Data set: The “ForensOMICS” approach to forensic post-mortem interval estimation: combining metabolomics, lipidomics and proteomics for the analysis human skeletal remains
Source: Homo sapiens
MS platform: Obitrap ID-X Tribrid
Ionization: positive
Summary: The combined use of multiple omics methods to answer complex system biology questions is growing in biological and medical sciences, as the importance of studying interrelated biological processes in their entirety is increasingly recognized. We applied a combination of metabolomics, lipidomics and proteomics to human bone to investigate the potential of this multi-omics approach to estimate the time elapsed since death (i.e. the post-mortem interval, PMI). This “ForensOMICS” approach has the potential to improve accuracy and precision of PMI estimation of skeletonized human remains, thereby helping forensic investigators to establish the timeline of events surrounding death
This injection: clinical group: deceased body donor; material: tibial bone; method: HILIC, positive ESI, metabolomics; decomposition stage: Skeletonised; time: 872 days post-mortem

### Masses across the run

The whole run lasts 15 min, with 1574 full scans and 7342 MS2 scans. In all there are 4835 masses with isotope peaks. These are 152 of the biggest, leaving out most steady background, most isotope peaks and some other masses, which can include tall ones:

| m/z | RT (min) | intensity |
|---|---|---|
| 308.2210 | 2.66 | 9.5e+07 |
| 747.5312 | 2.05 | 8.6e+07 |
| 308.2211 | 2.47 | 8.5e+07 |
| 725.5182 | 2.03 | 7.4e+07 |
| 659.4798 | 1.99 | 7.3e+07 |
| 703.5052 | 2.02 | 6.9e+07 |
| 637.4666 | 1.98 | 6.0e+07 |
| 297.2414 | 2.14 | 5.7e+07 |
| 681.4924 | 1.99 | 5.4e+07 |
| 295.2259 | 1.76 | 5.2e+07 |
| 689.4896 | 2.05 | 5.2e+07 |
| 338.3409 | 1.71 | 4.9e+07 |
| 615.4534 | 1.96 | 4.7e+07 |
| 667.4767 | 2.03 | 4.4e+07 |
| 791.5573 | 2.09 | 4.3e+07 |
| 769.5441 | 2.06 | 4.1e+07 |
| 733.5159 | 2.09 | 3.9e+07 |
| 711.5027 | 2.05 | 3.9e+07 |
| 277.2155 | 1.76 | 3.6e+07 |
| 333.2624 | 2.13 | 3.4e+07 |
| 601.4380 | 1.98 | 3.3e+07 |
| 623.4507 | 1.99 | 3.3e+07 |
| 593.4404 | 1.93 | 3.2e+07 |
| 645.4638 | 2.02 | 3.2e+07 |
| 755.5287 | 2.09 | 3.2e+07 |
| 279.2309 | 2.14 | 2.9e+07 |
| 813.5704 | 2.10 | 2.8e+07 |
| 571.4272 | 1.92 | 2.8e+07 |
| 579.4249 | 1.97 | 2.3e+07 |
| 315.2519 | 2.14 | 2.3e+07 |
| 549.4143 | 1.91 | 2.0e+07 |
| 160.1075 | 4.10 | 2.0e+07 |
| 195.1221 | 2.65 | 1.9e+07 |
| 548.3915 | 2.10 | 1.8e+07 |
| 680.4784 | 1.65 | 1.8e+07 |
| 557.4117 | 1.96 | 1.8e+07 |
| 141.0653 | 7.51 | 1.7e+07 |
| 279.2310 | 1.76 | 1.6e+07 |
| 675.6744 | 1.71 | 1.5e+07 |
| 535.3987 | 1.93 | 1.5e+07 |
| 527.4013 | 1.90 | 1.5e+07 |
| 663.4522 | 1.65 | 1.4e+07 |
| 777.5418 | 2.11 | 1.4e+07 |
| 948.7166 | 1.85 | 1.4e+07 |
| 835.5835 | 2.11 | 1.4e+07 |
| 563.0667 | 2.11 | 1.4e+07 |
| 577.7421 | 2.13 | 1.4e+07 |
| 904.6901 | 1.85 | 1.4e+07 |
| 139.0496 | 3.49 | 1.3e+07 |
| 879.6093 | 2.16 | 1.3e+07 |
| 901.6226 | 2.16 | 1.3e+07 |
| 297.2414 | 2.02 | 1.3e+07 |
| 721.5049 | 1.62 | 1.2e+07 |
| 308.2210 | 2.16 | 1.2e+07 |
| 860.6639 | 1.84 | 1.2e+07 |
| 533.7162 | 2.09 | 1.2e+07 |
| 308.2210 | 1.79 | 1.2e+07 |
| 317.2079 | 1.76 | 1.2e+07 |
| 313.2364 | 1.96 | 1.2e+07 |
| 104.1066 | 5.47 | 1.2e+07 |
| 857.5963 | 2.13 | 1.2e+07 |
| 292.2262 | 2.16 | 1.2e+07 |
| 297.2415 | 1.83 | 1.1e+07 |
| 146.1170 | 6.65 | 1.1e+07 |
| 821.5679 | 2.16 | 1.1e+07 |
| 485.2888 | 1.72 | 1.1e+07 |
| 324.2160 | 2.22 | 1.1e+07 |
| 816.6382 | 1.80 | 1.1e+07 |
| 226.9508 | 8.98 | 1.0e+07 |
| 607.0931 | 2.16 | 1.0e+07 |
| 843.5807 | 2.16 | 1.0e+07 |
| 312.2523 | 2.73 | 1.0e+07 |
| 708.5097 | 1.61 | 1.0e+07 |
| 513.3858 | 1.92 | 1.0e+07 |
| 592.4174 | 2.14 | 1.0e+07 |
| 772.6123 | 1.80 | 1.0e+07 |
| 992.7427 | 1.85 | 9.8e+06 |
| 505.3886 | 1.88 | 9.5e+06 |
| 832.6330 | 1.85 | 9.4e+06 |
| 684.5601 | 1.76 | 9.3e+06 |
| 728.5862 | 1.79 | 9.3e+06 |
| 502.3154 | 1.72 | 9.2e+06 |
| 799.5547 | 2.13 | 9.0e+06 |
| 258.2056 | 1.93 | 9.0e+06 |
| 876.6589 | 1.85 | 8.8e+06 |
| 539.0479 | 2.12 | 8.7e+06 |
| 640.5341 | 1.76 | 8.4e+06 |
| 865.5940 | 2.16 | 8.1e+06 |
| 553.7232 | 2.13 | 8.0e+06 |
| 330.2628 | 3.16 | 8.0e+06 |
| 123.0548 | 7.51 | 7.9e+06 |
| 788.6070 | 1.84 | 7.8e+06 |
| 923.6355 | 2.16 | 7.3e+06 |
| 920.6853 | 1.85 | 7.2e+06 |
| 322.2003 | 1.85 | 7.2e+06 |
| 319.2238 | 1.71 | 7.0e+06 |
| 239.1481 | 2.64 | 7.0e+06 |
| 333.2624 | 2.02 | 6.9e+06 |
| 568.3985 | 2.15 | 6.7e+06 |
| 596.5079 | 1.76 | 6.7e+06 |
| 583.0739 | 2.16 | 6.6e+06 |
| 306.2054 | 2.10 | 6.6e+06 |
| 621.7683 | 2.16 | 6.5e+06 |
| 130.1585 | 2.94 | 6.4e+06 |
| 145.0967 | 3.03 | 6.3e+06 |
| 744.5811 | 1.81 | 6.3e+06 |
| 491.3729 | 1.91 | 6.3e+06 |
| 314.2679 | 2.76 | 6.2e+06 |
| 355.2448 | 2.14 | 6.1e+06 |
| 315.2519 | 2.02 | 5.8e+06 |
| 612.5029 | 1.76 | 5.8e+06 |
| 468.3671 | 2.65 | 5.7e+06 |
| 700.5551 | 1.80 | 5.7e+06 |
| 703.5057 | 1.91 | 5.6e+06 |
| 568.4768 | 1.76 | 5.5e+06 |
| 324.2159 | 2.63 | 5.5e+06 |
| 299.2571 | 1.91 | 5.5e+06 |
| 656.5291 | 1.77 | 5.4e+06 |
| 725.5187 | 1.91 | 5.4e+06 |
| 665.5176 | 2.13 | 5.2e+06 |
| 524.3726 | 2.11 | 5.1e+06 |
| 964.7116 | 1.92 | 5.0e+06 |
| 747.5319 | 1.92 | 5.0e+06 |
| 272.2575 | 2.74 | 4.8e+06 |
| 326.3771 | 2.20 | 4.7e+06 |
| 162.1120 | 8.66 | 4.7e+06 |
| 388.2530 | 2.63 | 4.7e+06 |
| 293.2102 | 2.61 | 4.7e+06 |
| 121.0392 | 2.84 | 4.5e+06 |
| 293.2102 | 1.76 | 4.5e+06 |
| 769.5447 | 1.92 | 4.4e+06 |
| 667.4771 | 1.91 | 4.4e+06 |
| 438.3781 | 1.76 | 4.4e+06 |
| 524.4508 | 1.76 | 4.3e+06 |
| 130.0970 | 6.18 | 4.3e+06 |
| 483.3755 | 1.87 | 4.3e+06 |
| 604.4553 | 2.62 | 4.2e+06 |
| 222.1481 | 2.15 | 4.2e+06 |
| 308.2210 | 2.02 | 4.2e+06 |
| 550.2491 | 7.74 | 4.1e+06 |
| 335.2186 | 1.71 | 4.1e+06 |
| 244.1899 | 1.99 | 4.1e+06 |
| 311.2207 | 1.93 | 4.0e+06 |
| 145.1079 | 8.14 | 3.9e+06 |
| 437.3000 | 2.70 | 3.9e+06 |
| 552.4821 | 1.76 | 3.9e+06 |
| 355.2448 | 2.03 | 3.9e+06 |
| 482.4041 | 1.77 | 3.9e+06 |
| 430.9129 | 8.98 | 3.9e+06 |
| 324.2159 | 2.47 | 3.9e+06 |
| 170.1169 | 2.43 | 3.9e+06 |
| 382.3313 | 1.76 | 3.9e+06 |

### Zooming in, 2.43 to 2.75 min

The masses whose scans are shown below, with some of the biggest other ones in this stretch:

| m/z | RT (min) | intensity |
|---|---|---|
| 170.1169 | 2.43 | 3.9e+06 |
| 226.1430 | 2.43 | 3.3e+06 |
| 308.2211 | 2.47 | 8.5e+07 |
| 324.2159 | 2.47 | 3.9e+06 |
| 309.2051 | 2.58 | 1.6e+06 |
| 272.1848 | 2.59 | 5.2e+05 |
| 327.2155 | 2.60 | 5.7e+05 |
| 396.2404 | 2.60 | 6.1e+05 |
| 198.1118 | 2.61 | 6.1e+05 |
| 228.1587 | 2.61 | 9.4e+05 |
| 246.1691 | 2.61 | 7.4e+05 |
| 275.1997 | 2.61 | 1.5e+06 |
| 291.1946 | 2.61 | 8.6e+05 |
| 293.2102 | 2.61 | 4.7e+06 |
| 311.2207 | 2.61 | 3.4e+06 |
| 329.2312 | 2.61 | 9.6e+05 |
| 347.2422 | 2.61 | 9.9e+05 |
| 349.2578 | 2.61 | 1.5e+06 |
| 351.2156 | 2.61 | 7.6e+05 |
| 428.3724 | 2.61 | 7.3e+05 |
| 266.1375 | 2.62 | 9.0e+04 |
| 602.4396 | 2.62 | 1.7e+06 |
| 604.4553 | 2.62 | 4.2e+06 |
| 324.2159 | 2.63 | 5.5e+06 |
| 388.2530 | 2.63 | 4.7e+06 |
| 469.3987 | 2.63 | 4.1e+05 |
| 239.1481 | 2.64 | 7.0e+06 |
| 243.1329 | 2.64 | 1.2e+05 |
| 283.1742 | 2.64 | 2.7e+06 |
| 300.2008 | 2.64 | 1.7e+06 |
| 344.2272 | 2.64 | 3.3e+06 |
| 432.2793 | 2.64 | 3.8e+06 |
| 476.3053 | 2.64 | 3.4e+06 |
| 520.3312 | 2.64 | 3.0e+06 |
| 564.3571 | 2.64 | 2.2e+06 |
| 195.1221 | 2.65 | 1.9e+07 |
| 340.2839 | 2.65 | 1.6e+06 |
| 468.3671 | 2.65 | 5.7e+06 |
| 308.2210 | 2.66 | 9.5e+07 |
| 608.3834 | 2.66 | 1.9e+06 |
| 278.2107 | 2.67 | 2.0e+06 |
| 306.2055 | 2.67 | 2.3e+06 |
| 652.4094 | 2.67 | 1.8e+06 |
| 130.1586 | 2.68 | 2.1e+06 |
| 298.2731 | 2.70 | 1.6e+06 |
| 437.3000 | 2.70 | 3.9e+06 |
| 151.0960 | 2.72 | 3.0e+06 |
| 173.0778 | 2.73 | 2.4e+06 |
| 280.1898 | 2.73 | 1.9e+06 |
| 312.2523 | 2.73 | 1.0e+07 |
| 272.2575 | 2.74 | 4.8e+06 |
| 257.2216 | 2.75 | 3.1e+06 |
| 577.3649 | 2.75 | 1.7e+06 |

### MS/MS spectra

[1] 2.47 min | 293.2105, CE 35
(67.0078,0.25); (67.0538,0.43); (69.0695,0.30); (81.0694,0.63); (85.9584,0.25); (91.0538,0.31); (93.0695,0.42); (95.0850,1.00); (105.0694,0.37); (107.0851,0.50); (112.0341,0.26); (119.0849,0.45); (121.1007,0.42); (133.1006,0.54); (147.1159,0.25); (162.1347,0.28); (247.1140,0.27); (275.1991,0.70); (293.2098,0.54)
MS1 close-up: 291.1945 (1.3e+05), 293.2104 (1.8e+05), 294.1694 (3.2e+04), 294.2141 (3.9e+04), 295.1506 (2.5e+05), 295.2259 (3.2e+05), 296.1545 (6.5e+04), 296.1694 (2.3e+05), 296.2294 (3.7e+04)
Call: The ion is C18H29O3+. Confidence 0.99.
Fragment ions:
- 293.2098 C18H29O3+ (precursor)
- 275.1991 C18H27O2+
- 147.1159 C11H15+
- 133.1006 C10H13+
- 121.1007 C9H13+
- 119.0849 C9H11+
- 107.0851 C8H11+
- 105.0694 C8H9+
- 95.0850 C7H11+
- 93.0695 C7H9+
- 91.0538 C7H7+
- 81.0694 C6H9+
- 69.0695 C5H9+
- 67.0538 C5H7+

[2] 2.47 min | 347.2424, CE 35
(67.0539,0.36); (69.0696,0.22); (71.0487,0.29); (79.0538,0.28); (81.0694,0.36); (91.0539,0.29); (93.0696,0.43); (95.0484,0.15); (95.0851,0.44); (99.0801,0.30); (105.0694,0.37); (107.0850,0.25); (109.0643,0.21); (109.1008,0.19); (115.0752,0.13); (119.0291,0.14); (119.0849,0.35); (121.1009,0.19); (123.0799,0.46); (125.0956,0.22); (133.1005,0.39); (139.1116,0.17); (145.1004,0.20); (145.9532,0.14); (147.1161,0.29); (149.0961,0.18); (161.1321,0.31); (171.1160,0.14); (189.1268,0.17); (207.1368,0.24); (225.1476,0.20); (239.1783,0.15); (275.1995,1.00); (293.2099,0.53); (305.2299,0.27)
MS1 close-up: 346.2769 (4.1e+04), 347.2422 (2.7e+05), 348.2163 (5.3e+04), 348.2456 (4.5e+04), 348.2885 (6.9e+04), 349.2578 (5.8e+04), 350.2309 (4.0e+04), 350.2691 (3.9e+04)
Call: Ion C18H35O6+, likely [M+H]+ of C18H34O6; structure open. Confidence 0.92. Likely class: Fatty Acyls.
Fragment ions:
- 305.2299 C16H33O5+
- 293.2099 C18H29O3+
- 275.1995 C18H27O2+
- 189.1268 C13H17O+
- 171.1160 C13H15+
- 161.1321 C12H17+
- 149.0961 C10H13O+
- 147.1161 C11H15+
- 145.1004 C11H13+
- 139.1116 C9H15O+
- 133.1005 C10H13+
- 125.0956 C8H13O+
- 123.0799 C8H11O+
- 121.1009 C9H13+
- 119.0849 C9H11+
- 115.0752 C6H11O2+
- 109.1008 C8H13+
- 109.0643 C7H9O+
- 107.0850 C8H11+
- 105.0694 C8H9+
- 99.0801 C6H11O+
- 95.0851 C7H11+
- 95.0484 C6H7O+
- 93.0696 C7H9+
- 91.0539 C7H7+
- 81.0694 C6H9+
- 79.0538 C6H7+
- 71.0487 C4H7O+
- 69.0696 C5H9+
- 67.0539 C5H7+

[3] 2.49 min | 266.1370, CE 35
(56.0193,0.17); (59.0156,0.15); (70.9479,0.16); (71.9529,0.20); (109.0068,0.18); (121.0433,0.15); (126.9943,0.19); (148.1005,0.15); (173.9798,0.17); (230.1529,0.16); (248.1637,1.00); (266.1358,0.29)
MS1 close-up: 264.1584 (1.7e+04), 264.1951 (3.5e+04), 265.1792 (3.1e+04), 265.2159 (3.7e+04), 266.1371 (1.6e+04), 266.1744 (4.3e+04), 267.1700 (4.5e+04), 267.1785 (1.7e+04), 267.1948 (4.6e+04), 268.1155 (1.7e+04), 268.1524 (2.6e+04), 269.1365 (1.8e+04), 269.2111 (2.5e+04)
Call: Best ion formula, uncertain: C14H20NO4+. This scan alone may not settle the call. Some main peaks are unassigned, so the spectrum may be mixed. The spectrum may be mixed.

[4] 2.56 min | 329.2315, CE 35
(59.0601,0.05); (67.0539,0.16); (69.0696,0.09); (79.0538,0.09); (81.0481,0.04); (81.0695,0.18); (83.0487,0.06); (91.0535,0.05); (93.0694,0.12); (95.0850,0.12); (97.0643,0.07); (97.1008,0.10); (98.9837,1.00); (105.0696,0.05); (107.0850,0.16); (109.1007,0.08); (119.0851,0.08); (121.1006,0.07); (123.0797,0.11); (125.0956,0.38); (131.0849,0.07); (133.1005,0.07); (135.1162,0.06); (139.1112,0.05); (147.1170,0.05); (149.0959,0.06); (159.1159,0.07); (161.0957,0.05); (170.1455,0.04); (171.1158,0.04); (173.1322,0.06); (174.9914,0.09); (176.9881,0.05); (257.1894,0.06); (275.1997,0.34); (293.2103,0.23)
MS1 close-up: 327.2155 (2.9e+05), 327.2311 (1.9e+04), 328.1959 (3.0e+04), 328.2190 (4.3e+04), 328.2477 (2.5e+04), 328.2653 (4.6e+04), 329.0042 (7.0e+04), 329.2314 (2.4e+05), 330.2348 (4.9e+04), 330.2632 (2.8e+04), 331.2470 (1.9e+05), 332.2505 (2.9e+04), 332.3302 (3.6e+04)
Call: Appears at about the same time as scan 2, and the two masses fit one molecule, C18H34O6, as [M+H]+ there and [M+H-H2O]+ here. So this ion is probably C18H33O5+.
Fragment ions:
- 293.2103 C18H29O3+
- 275.1997 C18H27O2+
- 257.1894 C18H25O+
- 173.1322 C13H17+
- 171.1158 C13H15+
- 161.0957 C11H13O+
- 159.1159 C12H15+
- 149.0959 C10H13O+
- 147.1170 C11H15+
- 139.1112 C9H15O+
- 135.1162 C10H15+
- 133.1005 C10H13+
- 131.0849 C10H11+
- 125.0956 C8H13O+
- 123.0797 C8H11O+
- 121.1006 C9H13+
- 119.0851 C9H11+
- 109.1007 C8H13+
- 107.0850 C8H11+
- 105.0696 C8H9+
- 97.1008 C7H13+
- 97.0643 C6H9O+
- 95.0850 C7H11+
- 93.0694 C7H9+
- 91.0535 C7H7+
- 83.0487 C5H7O+
- 81.0695 C6H9+
- 79.0538 C6H7+
- 69.0696 C5H9+
- 67.0539 C5H7+

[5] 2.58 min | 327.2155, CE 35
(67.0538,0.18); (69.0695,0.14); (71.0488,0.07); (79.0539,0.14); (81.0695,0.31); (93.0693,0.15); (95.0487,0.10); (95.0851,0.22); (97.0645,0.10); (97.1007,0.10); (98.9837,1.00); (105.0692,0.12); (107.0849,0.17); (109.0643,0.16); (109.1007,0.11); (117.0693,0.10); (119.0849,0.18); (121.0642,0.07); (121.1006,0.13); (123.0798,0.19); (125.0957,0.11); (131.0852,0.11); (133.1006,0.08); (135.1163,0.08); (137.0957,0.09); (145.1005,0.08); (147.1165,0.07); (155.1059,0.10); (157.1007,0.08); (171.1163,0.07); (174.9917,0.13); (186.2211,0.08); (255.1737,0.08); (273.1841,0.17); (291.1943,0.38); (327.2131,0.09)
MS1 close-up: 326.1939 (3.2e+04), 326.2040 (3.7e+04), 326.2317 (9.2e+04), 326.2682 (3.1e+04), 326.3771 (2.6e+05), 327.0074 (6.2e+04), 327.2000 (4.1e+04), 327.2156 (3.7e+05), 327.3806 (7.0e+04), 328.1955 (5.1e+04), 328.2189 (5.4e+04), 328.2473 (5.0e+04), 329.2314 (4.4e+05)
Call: Ion C18H31O5+, likely [M+H]+ of C18H30O5; structure open. Confidence 0.88.
Fragment ions:
- 327.2131 C18H31O5+ (precursor)
- 291.1943 C18H27O3+
- 273.1841 C18H25O2+
- 255.1737 C18H23O+
- 171.1163 C13H15+
- 157.1007 C12H13+
- 155.1059 C9H15O2+
- 147.1165 C11H15+
- 145.1005 C11H13+
- 137.0957 C9H13O+
- 135.1163 C10H15+
- 133.1006 C10H13+
- 131.0852 C10H11+
- 125.0957 C8H13O+
- 123.0798 C8H11O+
- 121.1006 C9H13+
- 121.0642 C8H9O+
- 119.0849 C9H11+
- 117.0693 C9H9+
- 109.1007 C8H13+
- 109.0643 C7H9O+
- 107.0849 C8H11+
- 105.0692 C8H9+
- 97.1007 C7H13+
- 97.0645 C6H9O+
- 95.0851 C7H11+
- 95.0487 C6H7O+
- 93.0693 C7H9+
- 81.0695 C6H9+
- 79.0539 C6H7+
- 71.0488 C4H7O+
- 69.0695 C5H9+
- 67.0538 C5H7+

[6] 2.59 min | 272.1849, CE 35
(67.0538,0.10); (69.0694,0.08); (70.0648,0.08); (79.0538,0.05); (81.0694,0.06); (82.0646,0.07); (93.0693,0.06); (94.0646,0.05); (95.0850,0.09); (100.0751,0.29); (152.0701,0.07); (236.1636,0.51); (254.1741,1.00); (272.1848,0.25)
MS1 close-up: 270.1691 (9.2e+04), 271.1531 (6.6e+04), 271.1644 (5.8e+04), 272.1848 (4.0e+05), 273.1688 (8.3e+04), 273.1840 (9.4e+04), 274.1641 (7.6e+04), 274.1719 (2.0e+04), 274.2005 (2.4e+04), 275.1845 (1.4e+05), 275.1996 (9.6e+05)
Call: Ion C14H26NO4+, likely [M+H]+ of C14H25NO4; structure open. Confidence 0.94.
Fragment ions:
- 272.1848 C14H26NO4+ (precursor)
- 254.1741 C14H24NO3+
- 236.1636 C14H22NO2+
- 100.0751 C5H10NO+
- 95.0850 C7H11+
- 94.0646 C6H8N+
- 93.0693 C7H9+
- 82.0646 C5H8N+
- 81.0694 C6H9+
- 79.0538 C6H7+
- 70.0648 C4H8N+
- 69.0694 C5H9+
- 67.0538 C5H7+

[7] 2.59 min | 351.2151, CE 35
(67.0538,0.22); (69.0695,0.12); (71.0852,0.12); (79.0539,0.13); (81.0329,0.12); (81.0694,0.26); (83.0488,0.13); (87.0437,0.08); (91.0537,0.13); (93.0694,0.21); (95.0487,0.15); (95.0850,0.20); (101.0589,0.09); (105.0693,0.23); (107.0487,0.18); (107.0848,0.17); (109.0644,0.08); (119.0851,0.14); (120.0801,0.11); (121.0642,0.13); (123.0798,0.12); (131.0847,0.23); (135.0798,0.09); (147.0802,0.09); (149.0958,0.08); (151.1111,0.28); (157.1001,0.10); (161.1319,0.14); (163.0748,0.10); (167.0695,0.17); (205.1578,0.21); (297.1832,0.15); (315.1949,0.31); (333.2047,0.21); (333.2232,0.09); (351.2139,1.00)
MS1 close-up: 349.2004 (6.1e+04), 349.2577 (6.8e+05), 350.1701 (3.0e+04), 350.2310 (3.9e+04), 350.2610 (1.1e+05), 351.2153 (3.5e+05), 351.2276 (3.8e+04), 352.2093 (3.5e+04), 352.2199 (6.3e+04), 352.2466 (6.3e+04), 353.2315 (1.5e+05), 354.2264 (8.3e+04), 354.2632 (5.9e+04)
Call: Level 4: C20H31O5+.
Fragment ions:
- 351.2139 C20H31O5+ (precursor)
- 333.2047 C20H29O4+
- 315.1949 C20H27O3+
- 297.1832 C20H25O2+
- 205.1578 C14H21O+
- 167.0695 C9H11O3+
- 163.0748 C10H11O2+
- 161.1319 C12H17+
- 157.1001 C12H13+
- 151.1111 C10H15O+
- 149.0958 C10H13O+
- 147.0802 C10H11O+
- 135.0798 C9H11O+
- 131.0847 C10H11+
- 123.0798 C8H11O+
- 121.0642 C8H9O+
- 119.0851 C9H11+
- 109.0644 C7H9O+
- 107.0848 C8H11+
- 107.0487 C7H7O+
- 105.0693 C8H9+
- 101.0589 C5H9O2+
- 95.0850 C7H11+
- 95.0487 C6H7O+
- 93.0694 C7H9+
- 91.0537 C7H7+
- 87.0437 C4H7O2+
- 83.0488 C5H7O+
- 81.0694 C6H9+
- 81.0329 C5H5O+
- 79.0539 C6H7+
- 71.0852 C5H11+
- 69.0695 C5H9+
- 67.0538 C5H7+

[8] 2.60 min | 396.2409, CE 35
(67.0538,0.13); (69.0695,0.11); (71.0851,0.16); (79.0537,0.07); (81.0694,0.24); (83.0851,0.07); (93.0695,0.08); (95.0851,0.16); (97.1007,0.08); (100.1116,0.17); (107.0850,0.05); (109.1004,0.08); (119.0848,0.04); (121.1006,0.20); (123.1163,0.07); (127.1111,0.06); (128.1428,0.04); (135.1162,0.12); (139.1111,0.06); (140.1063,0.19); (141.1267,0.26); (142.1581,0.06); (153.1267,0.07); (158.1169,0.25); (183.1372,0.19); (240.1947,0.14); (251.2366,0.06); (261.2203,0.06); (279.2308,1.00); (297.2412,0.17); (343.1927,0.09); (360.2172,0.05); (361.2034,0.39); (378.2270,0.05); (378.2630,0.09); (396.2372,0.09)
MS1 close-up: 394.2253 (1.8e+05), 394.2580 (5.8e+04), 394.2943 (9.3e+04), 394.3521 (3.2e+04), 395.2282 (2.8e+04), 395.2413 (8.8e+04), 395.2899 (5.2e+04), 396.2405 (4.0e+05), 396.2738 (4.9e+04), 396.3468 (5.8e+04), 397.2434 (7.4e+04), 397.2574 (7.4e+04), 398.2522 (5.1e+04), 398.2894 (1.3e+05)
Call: Best ion formula, uncertain: C18H38NO6S+. This scan alone may not settle the call. Confidence 0.76.
Fragment ions:
- 396.2372 C18H38NO6S+ (precursor)
- 361.2034 C18H33O5S+
- 343.1927 C18H31O4S+
- 297.2412 C18H33O3+
- 251.2366 C17H31O+
- 240.1947 C14H26NO2+
- 183.1372 C11H19O2+
- 158.1169 C8H16NO2+
- 153.1267 C10H17O+
- 141.1267 C9H17O+
- 139.1111 C9H15O+
- 135.1162 C10H15+
- 127.1111 C8H15O+
- 123.1163 C9H15+
- 121.1006 C9H13+
- 119.0848 C9H11+
- 109.1004 C8H13+
- 107.0850 C8H11+
- 97.1007 C7H13+
- 95.0851 C7H11+
- 93.0695 C7H9+
- 83.0851 C6H11+
- 81.0694 C6H9+
- 79.0537 C6H7+
- 71.0851 C5H11+
- 69.0695 C5H9+
- 67.0538 C5H7+

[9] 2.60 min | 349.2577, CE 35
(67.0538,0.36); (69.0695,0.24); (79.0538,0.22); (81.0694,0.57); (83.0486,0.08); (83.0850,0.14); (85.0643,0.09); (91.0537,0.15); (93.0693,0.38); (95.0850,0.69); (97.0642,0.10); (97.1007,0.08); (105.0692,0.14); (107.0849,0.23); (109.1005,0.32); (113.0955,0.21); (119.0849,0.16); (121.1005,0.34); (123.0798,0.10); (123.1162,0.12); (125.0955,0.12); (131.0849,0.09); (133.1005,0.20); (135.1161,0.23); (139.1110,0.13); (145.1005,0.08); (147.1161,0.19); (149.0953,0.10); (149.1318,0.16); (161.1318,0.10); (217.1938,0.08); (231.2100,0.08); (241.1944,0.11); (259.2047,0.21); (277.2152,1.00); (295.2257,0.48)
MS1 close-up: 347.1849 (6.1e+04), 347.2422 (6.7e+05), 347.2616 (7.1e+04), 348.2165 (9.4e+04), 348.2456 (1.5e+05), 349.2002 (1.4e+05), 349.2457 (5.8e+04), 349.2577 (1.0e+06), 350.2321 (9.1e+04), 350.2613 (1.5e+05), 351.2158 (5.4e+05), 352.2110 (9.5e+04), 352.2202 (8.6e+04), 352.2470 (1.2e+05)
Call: Ion C18H37O6+, likely [M+H]+ of C18H36O6; structure open. Confidence 0.98. Likely class: Fatty Acyls.
Fragment ions:
- 295.2257 C18H31O3+
- 277.2152 C18H29O2+
- 259.2047 C18H27O+
- 231.2100 C17H27+
- 217.1938 C16H25+
- 161.1318 C12H17+
- 149.1318 C11H17+
- 149.0953 C10H13O+
- 147.1161 C11H15+
- 145.1005 C11H13+
- 139.1110 C9H15O+
- 135.1161 C10H15+
- 133.1005 C10H13+
- 131.0849 C10H11+
- 125.0955 C8H13O+
- 123.1162 C9H15+
- 123.0798 C8H11O+
- 121.1005 C9H13+
- 119.0849 C9H11+
- 113.0955 C7H13O+
- 109.1005 C8H13+
- 107.0849 C8H11+
- 105.0692 C8H9+
- 97.1007 C7H13+
- 97.0642 C6H9O+
- 95.0850 C7H11+
- 93.0693 C7H9+
- 91.0537 C7H7+
- 85.0643 C5H9O+
- 83.0850 C6H11+
- 83.0486 C5H7O+
- 81.0694 C6H9+
- 79.0538 C6H7+
- 69.0695 C5H9+
- 67.0538 C5H7+
Candidates for C18H36O6 [M+H]+, with the chance of each:
- 9,10,12,13-Tetrahydroxyoctadecanoic acid, CCCCCC(O)C(O)CC(O)C(O)CCCCCCCC(=O)O, p=19%
- O=C(O)CCCCCCCC(O)CCC(O)C(O)CCCCCO (in silico), p=5%
- not listed, p=76%

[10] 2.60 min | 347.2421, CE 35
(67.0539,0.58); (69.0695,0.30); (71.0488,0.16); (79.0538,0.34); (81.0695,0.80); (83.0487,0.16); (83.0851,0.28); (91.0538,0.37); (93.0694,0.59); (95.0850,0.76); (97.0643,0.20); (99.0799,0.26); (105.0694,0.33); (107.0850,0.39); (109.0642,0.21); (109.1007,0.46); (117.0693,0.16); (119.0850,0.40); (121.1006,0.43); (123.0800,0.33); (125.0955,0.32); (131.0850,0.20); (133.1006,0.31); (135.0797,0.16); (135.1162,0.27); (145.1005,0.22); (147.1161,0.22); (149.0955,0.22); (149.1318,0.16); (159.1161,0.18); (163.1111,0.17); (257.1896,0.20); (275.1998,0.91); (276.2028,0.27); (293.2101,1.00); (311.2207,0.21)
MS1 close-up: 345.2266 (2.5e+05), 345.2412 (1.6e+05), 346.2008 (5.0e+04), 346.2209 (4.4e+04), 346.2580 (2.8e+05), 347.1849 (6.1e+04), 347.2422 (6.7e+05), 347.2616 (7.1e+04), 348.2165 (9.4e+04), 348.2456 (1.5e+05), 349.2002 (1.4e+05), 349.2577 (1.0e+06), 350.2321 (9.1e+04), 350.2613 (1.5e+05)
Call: Tentatively the lipid FA 18:1;O4 (C18H34O6, [M+H]+). Confidence 0.51.
Fragment ions:
- 311.2207 C18H31O4+
- 293.2101 C18H29O3+
- 275.1998 C18H27O2+
- 257.1896 C18H25O+
- 163.1111 C11H15O+
- 159.1161 C12H15+
- 149.1318 C11H17+
- 149.0955 C10H13O+
- 147.1161 C11H15+
- 145.1005 C11H13+
- 135.1162 C10H15+
- 135.0797 C9H11O+
- 133.1006 C10H13+
- 131.0850 C10H11+
- 125.0955 C8H13O+
- 123.0800 C8H11O+
- 121.1006 C9H13+
- 119.0850 C9H11+
- 117.0693 C9H9+
- 109.1007 C8H13+
- 109.0642 C7H9O+
- 107.0850 C8H11+
- 105.0694 C8H9+
- 99.0799 C6H11O+
- 97.0643 C6H9O+
- 95.0850 C7H11+
- 93.0694 C7H9+
- 91.0538 C7H7+
- 83.0851 C6H11+
- 83.0487 C5H7O+
- 81.0695 C6H9+
- 79.0538 C6H7+
- 71.0488 C4H7O+
- 69.0695 C5H9+
- 67.0539 C5H7+

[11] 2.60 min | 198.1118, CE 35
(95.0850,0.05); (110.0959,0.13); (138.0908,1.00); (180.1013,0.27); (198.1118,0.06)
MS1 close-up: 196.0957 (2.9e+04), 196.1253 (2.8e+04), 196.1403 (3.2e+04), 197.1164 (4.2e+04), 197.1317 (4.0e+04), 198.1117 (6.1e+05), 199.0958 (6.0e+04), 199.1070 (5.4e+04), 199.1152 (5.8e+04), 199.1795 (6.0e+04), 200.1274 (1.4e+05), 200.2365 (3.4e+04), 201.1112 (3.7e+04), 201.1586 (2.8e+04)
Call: Ion C10H16NO3+, likely [M+H]+ of C10H15NO3; structure open. Confidence 0.96.
Fragment ions:
- 198.1118 C10H16NO3+ (precursor)
- 180.1013 C10H14NO2+
- 138.0908 C8H12NO+
- 110.0959 C7H12N+
- 95.0850 C7H11+

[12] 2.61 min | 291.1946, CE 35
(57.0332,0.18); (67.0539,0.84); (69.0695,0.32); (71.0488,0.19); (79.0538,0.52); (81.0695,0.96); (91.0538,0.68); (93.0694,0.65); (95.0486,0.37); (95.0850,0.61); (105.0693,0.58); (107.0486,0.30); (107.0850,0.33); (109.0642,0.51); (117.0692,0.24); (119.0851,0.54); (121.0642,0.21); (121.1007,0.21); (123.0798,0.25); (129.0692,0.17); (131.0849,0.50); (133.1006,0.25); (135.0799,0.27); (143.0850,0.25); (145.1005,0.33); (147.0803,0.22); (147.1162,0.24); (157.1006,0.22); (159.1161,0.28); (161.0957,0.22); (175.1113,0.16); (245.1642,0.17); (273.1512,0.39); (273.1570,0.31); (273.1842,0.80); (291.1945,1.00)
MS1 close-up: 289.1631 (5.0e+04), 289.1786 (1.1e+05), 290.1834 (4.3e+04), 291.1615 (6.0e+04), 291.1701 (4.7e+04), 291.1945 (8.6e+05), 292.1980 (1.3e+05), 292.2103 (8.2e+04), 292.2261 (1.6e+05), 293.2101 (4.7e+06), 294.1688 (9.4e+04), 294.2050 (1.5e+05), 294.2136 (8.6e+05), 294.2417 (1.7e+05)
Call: Elutes with scan 5, and the two masses fit one molecule, C18H30O5, as [M+H]+ there and [M+H-2H2O]+ here. The ion is then C18H27O3+.
Fragment ions:
- 291.1945 C18H27O3+ (precursor)
- 273.1842 C18H25O2+
- 175.1113 C12H15O+
- 161.0957 C11H13O+
- 159.1161 C12H15+
- 157.1006 C12H13+
- 147.1162 C11H15+
- 147.0803 C10H11O+
- 145.1005 C11H13+
- 143.0850 C11H11+
- 135.0799 C9H11O+
- 133.1006 C10H13+
- 131.0849 C10H11+
- 129.0692 C10H9+
- 123.0798 C8H11O+
- 121.1007 C9H13+
- 121.0642 C8H9O+
- 119.0851 C9H11+
- 117.0692 C9H9+
- 109.0642 C7H9O+
- 107.0850 C8H11+
- 107.0486 C7H7O+
- 105.0693 C8H9+
- 95.0850 C7H11+
- 95.0486 C6H7O+
- 93.0694 C7H9+
- 91.0538 C7H7+
- 81.0695 C6H9+
- 79.0538 C6H7+
- 71.0488 C4H7O+
- 69.0695 C5H9+
- 67.0539 C5H7+
- 57.0332 C3H5O+

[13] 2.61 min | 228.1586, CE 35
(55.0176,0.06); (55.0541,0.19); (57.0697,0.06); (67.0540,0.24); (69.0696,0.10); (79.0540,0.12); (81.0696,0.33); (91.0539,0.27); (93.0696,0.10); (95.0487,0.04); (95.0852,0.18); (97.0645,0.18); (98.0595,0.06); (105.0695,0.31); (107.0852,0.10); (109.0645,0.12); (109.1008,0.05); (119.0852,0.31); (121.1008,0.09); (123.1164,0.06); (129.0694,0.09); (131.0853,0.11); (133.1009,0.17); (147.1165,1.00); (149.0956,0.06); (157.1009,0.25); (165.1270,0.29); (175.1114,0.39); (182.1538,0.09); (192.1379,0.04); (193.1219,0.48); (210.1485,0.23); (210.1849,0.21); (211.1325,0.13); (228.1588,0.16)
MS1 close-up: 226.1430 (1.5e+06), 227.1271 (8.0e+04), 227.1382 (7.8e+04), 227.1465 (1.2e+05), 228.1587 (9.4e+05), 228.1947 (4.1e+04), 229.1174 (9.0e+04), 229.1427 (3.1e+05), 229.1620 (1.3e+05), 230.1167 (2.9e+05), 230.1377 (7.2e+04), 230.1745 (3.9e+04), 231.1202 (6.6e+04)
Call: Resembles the [M+H]+ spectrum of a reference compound (NC(CCCCCC(=O)O)CCCCC(=O)O, m/z 246.1700); the precursor differs by -H2O. 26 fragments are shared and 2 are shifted. Ion formula C12H22NO3+. Most simply water lost: an anhydro form, or an in-source dehydration ion of the same compound, position undetermined. Treat the relationship as a lead only.
Fragment ions:
- 228.1588 C12H22NO3+ (precursor)
- 211.1325 C12H19O3+
- 193.1219 C12H17O2+
- 175.1114 C12H15O+
- 165.1270 C11H17O+
- 157.1009 C12H13+
- 149.0956 C10H13O+
- 147.1165 C11H15+
- 133.1009 C10H13+
- 131.0853 C10H11+
- 129.0694 C10H9+
- 123.1164 C9H15+
- 121.1008 C9H13+
- 119.0852 C9H11+
- 109.1008 C8H13+
- 109.0645 C7H9O+
- 107.0852 C8H11+
- 105.0695 C8H9+
- 97.0645 C6H9O+
- 95.0852 C7H11+
- 95.0487 C6H7O+
- 93.0696 C7H9+
- 91.0539 C7H7+
- 81.0696 C6H9+
- 79.0540 C6H7+
- 69.0696 C5H9+
- 67.0540 C5H7+

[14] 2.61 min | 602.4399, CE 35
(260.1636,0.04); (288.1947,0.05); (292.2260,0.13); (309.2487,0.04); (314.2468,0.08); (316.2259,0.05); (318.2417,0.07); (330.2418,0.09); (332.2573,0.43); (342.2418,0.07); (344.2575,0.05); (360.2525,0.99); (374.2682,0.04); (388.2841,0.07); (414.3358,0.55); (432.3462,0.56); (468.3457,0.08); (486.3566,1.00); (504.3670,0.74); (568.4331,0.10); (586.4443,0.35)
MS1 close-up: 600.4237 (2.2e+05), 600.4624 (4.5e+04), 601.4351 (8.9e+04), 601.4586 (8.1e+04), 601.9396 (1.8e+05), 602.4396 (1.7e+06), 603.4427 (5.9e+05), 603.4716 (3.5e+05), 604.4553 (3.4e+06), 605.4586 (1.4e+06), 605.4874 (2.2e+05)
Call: Best ion formula, uncertain: C36H60NO6+. Another ion of the same compound would help confirm this. Confidence 0.87.
Fragment ions:
- 504.3670 C30H50NO5+
- 486.3566 C30H48NO4+
- 468.3457 C30H46NO3+
- 432.3462 C27H46NO3+
- 414.3358 C27H44NO2+
- 374.2682 C23H36NO3+
- 360.2525 C22H34NO3+
- 344.2575 C22H34NO2+
- 342.2418 C22H32NO2+
- 332.2573 C21H34NO2+
- 330.2418 C21H32NO2+
- 318.2417 C20H32NO2+
- 316.2259 C20H30NO2+
- 314.2468 C21H32NO+
- 292.2260 C18H30NO2+
- 288.1947 C18H26NO2+
- 260.1636 C16H22NO2+

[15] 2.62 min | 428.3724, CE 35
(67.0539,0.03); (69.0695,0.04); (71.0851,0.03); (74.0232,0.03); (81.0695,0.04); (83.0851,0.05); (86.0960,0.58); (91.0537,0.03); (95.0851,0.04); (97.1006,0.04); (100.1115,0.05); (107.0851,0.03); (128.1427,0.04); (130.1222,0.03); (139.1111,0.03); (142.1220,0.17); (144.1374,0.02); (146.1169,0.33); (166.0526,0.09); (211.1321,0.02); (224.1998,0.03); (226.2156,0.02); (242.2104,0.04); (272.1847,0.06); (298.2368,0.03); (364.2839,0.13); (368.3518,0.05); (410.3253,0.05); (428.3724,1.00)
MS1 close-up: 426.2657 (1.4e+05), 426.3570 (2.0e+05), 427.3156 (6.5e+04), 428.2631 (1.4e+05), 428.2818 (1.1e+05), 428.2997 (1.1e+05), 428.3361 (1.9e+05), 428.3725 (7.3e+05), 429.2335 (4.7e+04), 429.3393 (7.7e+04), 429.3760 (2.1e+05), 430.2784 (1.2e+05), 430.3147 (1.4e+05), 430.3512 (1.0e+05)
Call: The ion is C25H50NO4+. Confidence 0.92. Likely class: Carboxylic acids and derivatives.
Fragment ions:
- 428.3724 C25H50NO4+ (precursor)
- 298.2368 C17H32NO3+
- 272.1847 C14H26NO4+
- 242.2104 C14H28NO2+
- 226.2156 C14H28NO+
- 224.1998 C14H26NO+
- 211.1321 C12H19O3+
- 146.1169 C7H16NO2+
- 144.1374 C8H18NO+
- 142.1220 C8H16NO+
- 139.1111 C9H15O+
- 130.1222 C7H16NO+
- 128.1427 C8H18N+
- 107.0851 C8H11+
- 100.1115 C6H14N+
- 97.1006 C7H13+
- 95.0851 C7H11+
- 91.0537 C7H7+
- 86.0960 C5H12N+
- 83.0851 C6H11+
- 81.0695 C6H9+
- 74.0232 C2H4NO2+
- 71.0851 C5H11+
- 69.0695 C5H9+
- 67.0539 C5H7+

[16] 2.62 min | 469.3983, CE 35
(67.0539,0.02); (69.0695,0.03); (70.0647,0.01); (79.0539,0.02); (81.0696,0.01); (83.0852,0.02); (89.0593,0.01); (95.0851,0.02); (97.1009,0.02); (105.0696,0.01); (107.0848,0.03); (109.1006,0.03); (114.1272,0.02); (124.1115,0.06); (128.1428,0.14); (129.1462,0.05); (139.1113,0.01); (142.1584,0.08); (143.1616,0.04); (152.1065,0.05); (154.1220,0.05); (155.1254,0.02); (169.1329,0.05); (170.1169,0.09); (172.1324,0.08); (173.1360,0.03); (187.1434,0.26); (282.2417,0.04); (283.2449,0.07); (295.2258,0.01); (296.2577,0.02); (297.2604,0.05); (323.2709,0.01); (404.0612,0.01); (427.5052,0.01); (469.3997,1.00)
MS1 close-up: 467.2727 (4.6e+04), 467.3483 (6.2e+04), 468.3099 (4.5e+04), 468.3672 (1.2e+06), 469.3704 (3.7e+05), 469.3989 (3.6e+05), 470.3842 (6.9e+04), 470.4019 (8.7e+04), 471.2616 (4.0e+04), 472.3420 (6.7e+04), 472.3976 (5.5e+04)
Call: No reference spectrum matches. Candidate ion formulas, none certain: C27H53N2O4+ 0.69. If C27H53N2O4+: fragment formulas: 323.2709 C24H35+, 296.2577 C18H34NO2+, 295.2258 C18H31O3+, 282.2417 C17H32NO2+, 187.1434 C9H19N2O2+, 172.1324 C9H18NO2+, 170.1169 C9H16NO2+, 169.1329 C9H17N2O+, 154.1220 C9H16NO+, 152.1065 C9H14NO+, 142.1584 C9H20N+, 139.1113 C9H15O+, 128.1428 C8H18N+, 124.1115 C8H14N+, 114.1272 C7H16N+, 109.1006 C8H13+, 107.0848 C8H11+, 105.0696 C8H9+, 97.1009 C7H13+, 95.0851 C7H11+, 83.0852 C6H11+, 81.0696 C6H9+, 79.0539 C6H7+, 70.0647 C4H8N+, 69.0695 C5H9+, 67.0539 C5H7+. The spectrum may be mixed.

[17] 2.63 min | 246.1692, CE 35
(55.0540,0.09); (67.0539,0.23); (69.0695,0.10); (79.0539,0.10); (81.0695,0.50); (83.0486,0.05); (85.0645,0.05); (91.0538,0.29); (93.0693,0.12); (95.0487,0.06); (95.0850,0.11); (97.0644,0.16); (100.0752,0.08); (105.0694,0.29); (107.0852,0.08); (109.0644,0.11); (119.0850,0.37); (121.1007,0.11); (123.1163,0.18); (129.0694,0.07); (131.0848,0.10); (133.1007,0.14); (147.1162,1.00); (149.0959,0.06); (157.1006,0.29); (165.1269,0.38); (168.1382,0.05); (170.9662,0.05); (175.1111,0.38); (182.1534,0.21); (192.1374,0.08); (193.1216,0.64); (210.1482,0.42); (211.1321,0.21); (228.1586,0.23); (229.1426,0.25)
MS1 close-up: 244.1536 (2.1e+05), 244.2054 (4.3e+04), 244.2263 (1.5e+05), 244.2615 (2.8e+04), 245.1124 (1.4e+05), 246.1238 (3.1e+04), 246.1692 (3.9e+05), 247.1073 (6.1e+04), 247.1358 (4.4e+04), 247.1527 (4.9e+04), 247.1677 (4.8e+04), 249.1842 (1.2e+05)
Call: The ion is C12H24NO4+. Confidence 1.00. Likely class: Fatty Acyls.
Fragment ions:
- 229.1426 C12H21O4+
- 228.1586 C12H22NO3+
- 211.1321 C12H19O3+
- 210.1482 C12H20NO2+
- 193.1216 C12H17O2+
- 192.1374 C12H18NO+
- 182.1534 C11H20NO+
- 175.1111 C12H15O+
- 168.1382 C10H18NO+
- 165.1269 C11H17O+
- 157.1006 C12H13+
- 149.0959 C10H13O+
- 147.1162 C11H15+
- 133.1007 C10H13+
- 131.0848 C10H11+
- 129.0694 C10H9+
- 123.1163 C9H15+
- 121.1007 C9H13+
- 119.0850 C9H11+
- 109.0644 C7H9O+
- 107.0852 C8H11+
- 105.0694 C8H9+
- 100.0752 C5H10NO+
- 97.0644 C6H9O+
- 95.0850 C7H11+
- 95.0487 C6H7O+
- 93.0693 C7H9+
- 91.0538 C7H7+
- 85.0645 C5H9O+
- 83.0486 C5H7O+
- 81.0695 C6H9+
- 79.0539 C6H7+
- 69.0695 C5H9+
- 67.0539 C5H7+
- 55.0540 C4H7+

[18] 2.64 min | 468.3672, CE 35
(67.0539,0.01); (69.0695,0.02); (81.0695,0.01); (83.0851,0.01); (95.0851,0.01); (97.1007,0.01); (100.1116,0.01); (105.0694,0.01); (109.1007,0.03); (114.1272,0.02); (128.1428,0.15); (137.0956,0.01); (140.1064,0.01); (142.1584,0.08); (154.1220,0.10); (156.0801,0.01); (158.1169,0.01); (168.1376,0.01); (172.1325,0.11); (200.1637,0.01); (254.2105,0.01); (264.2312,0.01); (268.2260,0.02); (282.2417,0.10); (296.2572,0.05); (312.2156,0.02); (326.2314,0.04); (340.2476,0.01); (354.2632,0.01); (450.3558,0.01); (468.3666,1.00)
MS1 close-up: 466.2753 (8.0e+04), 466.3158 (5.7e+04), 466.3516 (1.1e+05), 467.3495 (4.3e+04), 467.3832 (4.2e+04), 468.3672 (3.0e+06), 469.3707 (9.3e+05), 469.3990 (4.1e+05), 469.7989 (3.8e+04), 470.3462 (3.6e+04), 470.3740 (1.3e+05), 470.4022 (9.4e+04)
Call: Best ion formula, uncertain: C27H50NO5+. Confidence 0.81.
Fragment ions:
- 468.3666 C27H50NO5+ (precursor)
- 450.3558 C27H48NO4+
- 354.2632 C20H36NO4+
- 340.2476 C19H34NO4+
- 326.2314 C18H32NO4+
- 312.2156 C17H30NO4+
- 296.2572 C18H34NO2+
- 282.2417 C17H32NO2+
- 268.2260 C16H30NO2+
- 264.2312 C17H30NO+
- 254.2105 C15H28NO2+
- 200.1637 C11H22NO2+
- 172.1325 C9H18NO2+
- 168.1376 C10H18NO+
- 158.1169 C8H16NO2+
- 156.0801 C11H10N+
- 154.1220 C9H16NO+
- 142.1584 C9H20N+
- 140.1064 C8H14NO+
- 137.0956 C9H13O+
- 128.1428 C8H18N+
- 114.1272 C7H16N+
- 109.1007 C8H13+
- 105.0694 C8H9+
- 100.1116 C6H14N+
- 97.1007 C7H13+
- 95.0851 C7H11+
- 83.0851 C6H11+
- 81.0695 C6H9+
- 69.0695 C5H9+
- 67.0539 C5H7+

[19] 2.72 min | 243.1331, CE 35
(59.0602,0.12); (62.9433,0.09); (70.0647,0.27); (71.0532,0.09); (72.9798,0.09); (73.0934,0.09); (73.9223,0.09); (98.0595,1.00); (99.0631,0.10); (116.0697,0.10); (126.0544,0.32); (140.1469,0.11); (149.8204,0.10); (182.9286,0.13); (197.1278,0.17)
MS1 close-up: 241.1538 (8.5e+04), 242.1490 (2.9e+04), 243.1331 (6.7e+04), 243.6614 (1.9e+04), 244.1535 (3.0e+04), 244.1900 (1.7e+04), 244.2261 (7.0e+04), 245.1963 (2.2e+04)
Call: Ion C11H19N2O4+, likely [M+H]+ of C11H18N2O4; structure open. Confidence 0.95. Likely class: Carboxylic acids and derivatives.
Fragment ions:
- 197.1278 C10H17N2O2+
- 126.0544 C6H8NO2+
- 116.0697 C5H10NO2+
- 98.0595 C5H8NO+
- 70.0647 C4H8N+
- 59.0602 C2H7N2+
Candidates for C11H18N2O4 [M+H]+, with the chance of each:
- CC(C)C(NC(=O)CN1CCCC1=O)C(=O)O, p=8%
- CC(C)C(NC(=O)C1CCCN1C=O)C(=O)O (in silico), p=5%
- not listed, p=87%

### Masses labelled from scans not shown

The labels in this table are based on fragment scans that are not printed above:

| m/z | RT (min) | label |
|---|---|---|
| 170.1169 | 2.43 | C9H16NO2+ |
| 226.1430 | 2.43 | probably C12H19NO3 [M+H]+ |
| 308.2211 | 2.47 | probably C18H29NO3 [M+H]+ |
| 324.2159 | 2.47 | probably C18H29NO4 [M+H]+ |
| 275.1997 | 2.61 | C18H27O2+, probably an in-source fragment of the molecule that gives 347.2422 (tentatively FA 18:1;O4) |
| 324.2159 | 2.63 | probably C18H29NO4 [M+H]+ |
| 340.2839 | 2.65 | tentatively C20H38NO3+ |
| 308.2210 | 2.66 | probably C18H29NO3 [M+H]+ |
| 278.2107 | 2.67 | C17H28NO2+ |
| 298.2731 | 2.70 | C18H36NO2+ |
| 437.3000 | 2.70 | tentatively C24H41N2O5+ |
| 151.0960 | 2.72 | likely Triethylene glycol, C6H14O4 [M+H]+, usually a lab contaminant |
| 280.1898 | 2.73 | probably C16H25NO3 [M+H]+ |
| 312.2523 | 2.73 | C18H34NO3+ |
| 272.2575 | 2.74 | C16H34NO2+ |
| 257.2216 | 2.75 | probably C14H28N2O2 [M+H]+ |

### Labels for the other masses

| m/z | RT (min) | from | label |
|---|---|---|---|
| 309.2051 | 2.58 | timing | probably [M+H-H2O]+ of the molecule that gives 327.2155 (C18H30O5) |
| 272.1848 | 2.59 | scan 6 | probably C14H25NO4 [M+H]+, in a PEG-type series, so probably a contaminant |
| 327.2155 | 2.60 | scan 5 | probably C18H30O5 [M+H]+ |
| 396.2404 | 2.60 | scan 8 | tentatively C18H38NO6S+ |
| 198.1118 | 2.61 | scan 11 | probably C10H15NO3 [M+H]+ |
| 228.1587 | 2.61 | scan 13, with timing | C12H22NO3+, probably an in-source fragment of the molecule that gives 246.1691 (C12H24NO4+) |
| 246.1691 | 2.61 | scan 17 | C12H24NO4+ |
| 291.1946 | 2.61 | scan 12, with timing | probably [M+H-2H2O]+ of the molecule that gives 327.2155 (C18H30O5) |
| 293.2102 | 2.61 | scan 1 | C18H29O3+ |
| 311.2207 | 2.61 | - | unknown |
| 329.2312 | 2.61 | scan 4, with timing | probably [M+H-H2O]+ of the molecule that gives 347.2422 (tentatively FA 18:1;O4) |
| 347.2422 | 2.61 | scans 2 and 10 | tentatively FA 18:1;O4, C18H34O6 [M+H]+ |
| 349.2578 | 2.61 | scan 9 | probably C18H36O6 [M+H]+ |
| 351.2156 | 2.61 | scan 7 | C20H31O5+ |
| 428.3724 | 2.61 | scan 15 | C25H50NO4+ |
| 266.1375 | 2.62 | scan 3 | tentatively C14H20NO4+ (the spectrum may be mixed) |
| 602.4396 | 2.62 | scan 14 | tentatively C36H60NO6+ |
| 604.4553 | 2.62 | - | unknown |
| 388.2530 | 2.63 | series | probably a PEG-type polymer or detergent, in a series with steps of C2H4O |
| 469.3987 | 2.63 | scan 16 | unknown |
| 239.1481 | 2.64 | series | probably a PEG-type polymer or detergent, in a series with steps of C2H4O |
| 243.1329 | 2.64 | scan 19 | probably C11H18N2O4 [M+H]+ |
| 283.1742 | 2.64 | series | probably a PEG-type polymer or detergent, in a series with steps of C2H4O |
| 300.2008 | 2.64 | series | probably a PEG-type polymer or detergent, in a series with steps of C2H4O |
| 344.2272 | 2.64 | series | probably a PEG-type polymer or detergent, in a series with steps of C2H4O |
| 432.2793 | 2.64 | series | probably a PEG-type polymer or detergent, in a series with steps of C2H4O |
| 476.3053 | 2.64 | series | probably a PEG-type polymer or detergent, in a series with steps of C2H4O |
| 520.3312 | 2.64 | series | probably a PEG-type polymer or detergent, in a series with steps of C2H4O |
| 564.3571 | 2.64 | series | probably a PEG-type polymer or detergent, in a series with steps of C2H4O |
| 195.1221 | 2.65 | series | probably a PEG-type polymer or detergent, in a series with steps of C2H4O |
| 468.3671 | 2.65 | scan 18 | tentatively C27H50NO5+ |
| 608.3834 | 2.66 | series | probably a PEG-type polymer or detergent, in a series with steps of C2H4O |
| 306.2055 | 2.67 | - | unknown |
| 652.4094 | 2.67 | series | probably a PEG-type polymer or detergent, in a series with steps of C2H4O |
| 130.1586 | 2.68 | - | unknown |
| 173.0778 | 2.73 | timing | probably [M+Na]+ of the molecule that gives 151.0960 (likely Triethylene glycol), usually a lab contaminant |
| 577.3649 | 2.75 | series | probably a PEG-type polymer or detergent, in a series with steps of C2H4O |

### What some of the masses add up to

- At 2.60 min, 3 masses probably come from one molecule, C18H30O5: 327.2155 [M+H]+, 309.2051 [M+H-H2O]+ and 291.1946 [M+H-2H2O]+.
- At 2.61 min, 3 masses probably come from one molecule, tentatively FA 18:1;O4 (C18H34O6): 347.2422 [M+H]+, 329.2312 [M+H-H2O]+ and 275.1997 fragment.
- At 2.72 min, 2 masses probably come from one molecule, likely Triethylene glycol (C6H14O4), usually a lab contaminant: 151.0960 [M+H]+ and 173.0778 [M+Na]+.